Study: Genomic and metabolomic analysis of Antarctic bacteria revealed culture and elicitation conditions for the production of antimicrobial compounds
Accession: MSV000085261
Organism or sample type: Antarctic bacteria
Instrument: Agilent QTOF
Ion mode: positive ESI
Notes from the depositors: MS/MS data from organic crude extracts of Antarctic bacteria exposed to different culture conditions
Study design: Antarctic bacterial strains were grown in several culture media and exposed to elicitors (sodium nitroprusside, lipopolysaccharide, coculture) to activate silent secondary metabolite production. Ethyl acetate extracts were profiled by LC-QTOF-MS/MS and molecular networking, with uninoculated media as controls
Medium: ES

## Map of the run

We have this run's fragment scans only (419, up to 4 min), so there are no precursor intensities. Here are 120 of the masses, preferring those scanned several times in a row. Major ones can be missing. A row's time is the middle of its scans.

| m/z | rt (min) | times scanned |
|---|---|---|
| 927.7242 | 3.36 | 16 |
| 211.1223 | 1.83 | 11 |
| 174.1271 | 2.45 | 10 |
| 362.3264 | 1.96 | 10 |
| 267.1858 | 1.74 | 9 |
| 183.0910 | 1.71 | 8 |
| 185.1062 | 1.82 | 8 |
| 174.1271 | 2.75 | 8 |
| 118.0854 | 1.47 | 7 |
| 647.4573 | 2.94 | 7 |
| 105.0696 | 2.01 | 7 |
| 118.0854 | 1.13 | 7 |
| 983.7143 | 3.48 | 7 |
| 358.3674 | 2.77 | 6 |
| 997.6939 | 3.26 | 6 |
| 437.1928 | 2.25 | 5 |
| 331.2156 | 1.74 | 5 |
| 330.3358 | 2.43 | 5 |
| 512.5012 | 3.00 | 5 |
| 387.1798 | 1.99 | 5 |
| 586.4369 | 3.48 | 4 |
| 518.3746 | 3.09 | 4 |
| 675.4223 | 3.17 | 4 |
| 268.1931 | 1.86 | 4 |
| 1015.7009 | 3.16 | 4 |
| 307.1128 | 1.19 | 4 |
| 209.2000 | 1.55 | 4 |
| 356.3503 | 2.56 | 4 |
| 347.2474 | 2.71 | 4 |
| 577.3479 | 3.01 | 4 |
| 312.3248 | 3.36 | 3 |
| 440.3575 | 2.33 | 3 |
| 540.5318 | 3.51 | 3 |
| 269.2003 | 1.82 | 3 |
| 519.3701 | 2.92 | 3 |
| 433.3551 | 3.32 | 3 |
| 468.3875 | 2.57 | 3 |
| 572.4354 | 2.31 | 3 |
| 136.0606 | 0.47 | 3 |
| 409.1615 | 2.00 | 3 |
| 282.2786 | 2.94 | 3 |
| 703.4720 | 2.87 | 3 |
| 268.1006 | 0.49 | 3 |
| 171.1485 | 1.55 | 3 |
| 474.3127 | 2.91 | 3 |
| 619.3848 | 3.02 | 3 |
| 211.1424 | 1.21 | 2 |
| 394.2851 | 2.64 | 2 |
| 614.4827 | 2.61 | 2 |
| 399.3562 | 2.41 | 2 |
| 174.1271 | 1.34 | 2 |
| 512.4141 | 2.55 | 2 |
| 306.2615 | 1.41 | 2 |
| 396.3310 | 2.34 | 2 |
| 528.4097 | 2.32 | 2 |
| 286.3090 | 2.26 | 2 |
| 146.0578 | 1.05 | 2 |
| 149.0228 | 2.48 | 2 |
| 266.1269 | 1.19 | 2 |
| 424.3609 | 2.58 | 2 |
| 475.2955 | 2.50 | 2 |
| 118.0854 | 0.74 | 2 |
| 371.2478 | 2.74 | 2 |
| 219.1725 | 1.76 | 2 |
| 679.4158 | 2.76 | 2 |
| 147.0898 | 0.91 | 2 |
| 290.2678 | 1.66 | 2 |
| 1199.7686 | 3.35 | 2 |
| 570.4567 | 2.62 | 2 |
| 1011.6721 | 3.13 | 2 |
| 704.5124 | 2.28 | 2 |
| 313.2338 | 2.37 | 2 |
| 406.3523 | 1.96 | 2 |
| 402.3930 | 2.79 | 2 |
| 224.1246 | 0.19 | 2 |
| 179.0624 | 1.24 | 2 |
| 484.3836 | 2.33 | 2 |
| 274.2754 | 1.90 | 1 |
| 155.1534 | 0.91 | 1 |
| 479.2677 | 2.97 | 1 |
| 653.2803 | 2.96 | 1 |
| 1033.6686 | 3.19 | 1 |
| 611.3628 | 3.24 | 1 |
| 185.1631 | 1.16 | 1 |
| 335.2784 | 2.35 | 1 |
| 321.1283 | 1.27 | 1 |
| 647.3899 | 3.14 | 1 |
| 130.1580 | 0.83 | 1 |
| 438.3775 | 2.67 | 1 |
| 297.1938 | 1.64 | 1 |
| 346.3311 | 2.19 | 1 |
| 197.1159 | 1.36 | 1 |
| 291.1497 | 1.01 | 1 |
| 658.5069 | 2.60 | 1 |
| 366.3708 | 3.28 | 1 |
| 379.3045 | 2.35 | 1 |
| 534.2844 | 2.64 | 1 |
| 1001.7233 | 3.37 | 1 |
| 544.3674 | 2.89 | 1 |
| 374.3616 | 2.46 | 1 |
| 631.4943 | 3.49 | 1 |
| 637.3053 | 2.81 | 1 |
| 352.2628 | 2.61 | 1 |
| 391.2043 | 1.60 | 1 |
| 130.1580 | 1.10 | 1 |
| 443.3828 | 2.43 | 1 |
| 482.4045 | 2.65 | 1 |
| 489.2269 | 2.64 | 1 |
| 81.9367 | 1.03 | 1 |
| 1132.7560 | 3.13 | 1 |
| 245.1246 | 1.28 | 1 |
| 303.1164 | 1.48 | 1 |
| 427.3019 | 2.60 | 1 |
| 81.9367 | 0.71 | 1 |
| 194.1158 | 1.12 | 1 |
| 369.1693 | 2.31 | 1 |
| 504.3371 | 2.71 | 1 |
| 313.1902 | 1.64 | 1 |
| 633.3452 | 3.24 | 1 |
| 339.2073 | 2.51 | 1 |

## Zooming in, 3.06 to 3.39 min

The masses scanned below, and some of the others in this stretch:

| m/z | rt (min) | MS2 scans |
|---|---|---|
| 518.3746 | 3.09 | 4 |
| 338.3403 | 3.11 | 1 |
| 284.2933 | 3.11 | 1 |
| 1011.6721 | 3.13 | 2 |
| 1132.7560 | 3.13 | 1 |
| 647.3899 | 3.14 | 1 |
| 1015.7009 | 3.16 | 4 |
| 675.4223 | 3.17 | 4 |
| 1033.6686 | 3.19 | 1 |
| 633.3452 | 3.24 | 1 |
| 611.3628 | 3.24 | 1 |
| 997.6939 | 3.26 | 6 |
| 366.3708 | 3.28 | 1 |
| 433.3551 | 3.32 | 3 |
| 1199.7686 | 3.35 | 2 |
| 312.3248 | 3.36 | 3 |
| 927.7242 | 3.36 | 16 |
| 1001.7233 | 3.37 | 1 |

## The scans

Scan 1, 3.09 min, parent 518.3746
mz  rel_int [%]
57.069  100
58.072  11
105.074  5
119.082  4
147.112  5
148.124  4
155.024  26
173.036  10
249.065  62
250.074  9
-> Likely formula C31H49O3P ([M+NH4]+, ion C31H53NO3P+). Likely class: Benzene and substituted derivatives.
Assigned peaks:
249.065 C13H14O3P+
57.069 C4H9+

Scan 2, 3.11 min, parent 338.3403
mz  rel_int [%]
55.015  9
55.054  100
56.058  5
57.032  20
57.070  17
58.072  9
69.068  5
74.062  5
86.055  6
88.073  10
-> Composition C22H44NO+; not identified further.
Assigned peaks:
69.068 C5H9+
57.070 C4H9+
57.032 C3H5O+
55.054 C4H7+

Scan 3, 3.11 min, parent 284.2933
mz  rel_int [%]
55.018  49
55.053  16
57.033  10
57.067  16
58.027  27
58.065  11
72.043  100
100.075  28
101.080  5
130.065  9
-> Likely formula C18H37NO ([M+H]+, ion C18H38NO+). Likely class: Fatty Acyls.
Assigned peaks:
100.075 C5H10NO+
72.043 C3H6NO+
58.065 C3H8N+
57.033 C3H5O+
55.053 C4H7+
55.018 C3H3O+

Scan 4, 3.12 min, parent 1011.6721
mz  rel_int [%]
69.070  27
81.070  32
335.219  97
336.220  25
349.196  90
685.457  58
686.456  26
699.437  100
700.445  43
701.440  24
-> Best ion formula, uncertain: C57H96NaO13+.
Assigned peaks:
699.437 C39H64NaO9+
685.457 C39H66NaO8+
81.070 C6H9+
69.070 C5H9+

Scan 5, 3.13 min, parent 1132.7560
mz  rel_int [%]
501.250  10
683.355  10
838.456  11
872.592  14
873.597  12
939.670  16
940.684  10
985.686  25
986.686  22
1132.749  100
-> No confident formula. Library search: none.

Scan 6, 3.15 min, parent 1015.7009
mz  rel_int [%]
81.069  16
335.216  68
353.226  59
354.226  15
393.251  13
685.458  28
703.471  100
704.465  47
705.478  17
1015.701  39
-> Best ion formula, uncertain: C57H100NaO13+.
Assigned peaks:
1015.701 C57H100NaO13+ (precursor)
685.458 C39H66NaO8+
335.216 C18H32NaO4+
81.069 C6H9+

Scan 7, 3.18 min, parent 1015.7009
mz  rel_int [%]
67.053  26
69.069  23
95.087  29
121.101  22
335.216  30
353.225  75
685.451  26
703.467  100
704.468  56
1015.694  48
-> Best ion formula, uncertain: C57H100NaO13+.
Assigned peaks:
1015.694 C57H100NaO13+ (precursor)
335.216 C18H32NaO4+
121.101 C9H13+
95.087 C7H11+
69.069 C5H9+
67.053 C5H7+

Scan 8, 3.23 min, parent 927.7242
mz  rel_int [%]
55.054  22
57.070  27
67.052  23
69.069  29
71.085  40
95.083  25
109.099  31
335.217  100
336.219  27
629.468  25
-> Best ion formula, uncertain: C55H100NaO9+.
Assigned peaks:
629.468 C37H66NaO6+
71.085 C5H11+
69.069 C5H9+
57.070 C4H9+
55.054 C4H7+

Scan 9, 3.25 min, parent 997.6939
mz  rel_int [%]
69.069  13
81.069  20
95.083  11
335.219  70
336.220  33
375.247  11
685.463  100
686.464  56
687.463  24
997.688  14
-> Best ion formula, uncertain: C57H98NaO12+.
Assigned peaks:
997.688 C57H98NaO12+ (precursor)
375.247 C21H36NaO4+
81.069 C6H9+
69.069 C5H9+

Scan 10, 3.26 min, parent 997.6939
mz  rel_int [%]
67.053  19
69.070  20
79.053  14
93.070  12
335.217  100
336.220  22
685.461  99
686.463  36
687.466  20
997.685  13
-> Best ion formula, uncertain: C57H98NaO12+.
Assigned peaks:
997.685 C57H98NaO12+ (precursor)
335.217 C18H32NaO4+
93.070 C7H9+
69.070 C5H9+

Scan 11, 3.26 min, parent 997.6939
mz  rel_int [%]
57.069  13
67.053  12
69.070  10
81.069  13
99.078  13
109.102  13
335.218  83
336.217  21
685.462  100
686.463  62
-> Best ion formula, uncertain: C57H98NaO12+.
Assigned peaks:
109.102 C8H13+
81.069 C6H9+
69.070 C5H9+
67.053 C5H7+
57.069 C4H9+

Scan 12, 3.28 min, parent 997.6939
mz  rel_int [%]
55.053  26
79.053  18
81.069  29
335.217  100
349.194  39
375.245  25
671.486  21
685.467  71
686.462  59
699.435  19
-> Likely formula C57H98O12 ([M+Na]+, ion C57H98NaO12+).
Assigned peaks:
699.435 C37H63O12+
375.245 C21H36NaO4+
81.069 C6H9+
55.053 C4H7+

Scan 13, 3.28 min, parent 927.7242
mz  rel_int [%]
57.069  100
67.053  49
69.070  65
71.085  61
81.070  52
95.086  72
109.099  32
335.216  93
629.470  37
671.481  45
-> Best ion formula, uncertain: C55H100NaO9+.
Assigned peaks:
671.481 C39H68NaO7+
335.216 C18H32NaO4+
95.086 C7H11+
81.070 C6H9+
71.085 C5H11+
69.070 C5H9+
57.069 C4H9+

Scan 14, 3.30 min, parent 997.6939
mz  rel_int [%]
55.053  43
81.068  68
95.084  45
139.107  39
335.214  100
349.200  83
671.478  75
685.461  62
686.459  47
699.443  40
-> Best ion formula, uncertain: C57H98NaO12+. This scan alone may not settle the call.
Assigned peaks:
139.107 C7H16NaO+
55.053 C4H7+

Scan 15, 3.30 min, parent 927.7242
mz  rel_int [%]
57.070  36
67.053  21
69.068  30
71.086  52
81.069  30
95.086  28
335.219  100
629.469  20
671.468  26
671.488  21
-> Best ion formula, uncertain: C55H100NaO9+.
Assigned peaks:
671.488 C39H68NaO7+
629.469 C37H66NaO6+
95.086 C7H11+
71.086 C5H11+
57.070 C4H9+

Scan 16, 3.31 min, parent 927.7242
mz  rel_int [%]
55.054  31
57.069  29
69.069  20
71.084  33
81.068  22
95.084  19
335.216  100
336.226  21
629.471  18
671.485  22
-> Best ion formula, uncertain: C55H100NaO9+.
Assigned peaks:
671.485 C39H68NaO7+
335.216 C18H32NaO4+
71.084 C5H11+
69.069 C5H9+
57.069 C4H9+
55.054 C4H7+

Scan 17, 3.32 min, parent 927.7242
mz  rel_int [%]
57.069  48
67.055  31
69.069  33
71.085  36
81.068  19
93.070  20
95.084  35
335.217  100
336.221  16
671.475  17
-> Best ion formula, uncertain: C55H100NaO9+.
Assigned peaks:
335.217 C18H32NaO4+
95.084 C7H11+
93.070 C7H9+
71.085 C5H11+
69.069 C5H9+
67.055 C5H7+
57.069 C4H9+

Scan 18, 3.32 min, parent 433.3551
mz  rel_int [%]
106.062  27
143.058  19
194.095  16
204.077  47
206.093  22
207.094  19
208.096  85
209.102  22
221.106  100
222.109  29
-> No confident formula. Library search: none.

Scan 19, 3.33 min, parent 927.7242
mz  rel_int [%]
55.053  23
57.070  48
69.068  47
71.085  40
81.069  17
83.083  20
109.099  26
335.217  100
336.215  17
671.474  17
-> Best ion formula, uncertain: C55H100NaO9+.
Assigned peaks:
335.217 C18H32NaO4+
71.085 C5H11+
69.068 C5H9+
57.070 C4H9+
55.053 C4H7+

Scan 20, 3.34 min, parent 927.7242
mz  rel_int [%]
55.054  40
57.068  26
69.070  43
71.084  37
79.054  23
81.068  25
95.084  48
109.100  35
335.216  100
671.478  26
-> Best ion formula, uncertain: C55H100NaO9+.
Assigned peaks:
671.478 C39H68NaO7+
335.216 C18H32NaO4+
109.100 C8H13+
95.084 C7H11+
79.054 C6H7+
71.084 C5H11+
69.070 C5H9+
57.068 C4H9+
55.054 C4H7+

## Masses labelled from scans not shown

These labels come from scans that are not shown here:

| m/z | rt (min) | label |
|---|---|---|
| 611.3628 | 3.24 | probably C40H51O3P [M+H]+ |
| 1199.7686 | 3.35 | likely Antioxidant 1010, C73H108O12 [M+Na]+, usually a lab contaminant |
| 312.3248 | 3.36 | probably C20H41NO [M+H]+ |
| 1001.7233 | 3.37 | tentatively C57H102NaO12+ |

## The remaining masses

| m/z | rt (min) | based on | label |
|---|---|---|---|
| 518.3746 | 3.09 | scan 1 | probably C31H49O3P [M+NH4]+ |
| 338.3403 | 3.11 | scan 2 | C22H44NO+ |
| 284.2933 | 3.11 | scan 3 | probably C18H37NO [M+H]+ |
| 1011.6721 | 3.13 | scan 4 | tentatively C57H96NaO13+ |
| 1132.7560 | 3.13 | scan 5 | unknown |
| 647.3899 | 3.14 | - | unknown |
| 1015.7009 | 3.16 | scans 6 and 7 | tentatively C57H100NaO13+ |
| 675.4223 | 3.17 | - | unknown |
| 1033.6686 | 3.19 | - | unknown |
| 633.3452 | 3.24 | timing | probably [M+Na]+ of the molecule that gives 611.3628 (C40H51O3P) |
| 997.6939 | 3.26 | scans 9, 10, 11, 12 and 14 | probably C57H98O12 [M+Na]+ |
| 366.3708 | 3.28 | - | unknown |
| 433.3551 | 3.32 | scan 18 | unknown |
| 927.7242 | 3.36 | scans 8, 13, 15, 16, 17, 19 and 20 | tentatively C55H100NaO9+ |

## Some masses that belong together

- At 3.24 min, 2 masses probably come from one molecule, C40H51O3P: 611.3628 [M+H]+ and 633.3452 [M+Na]+.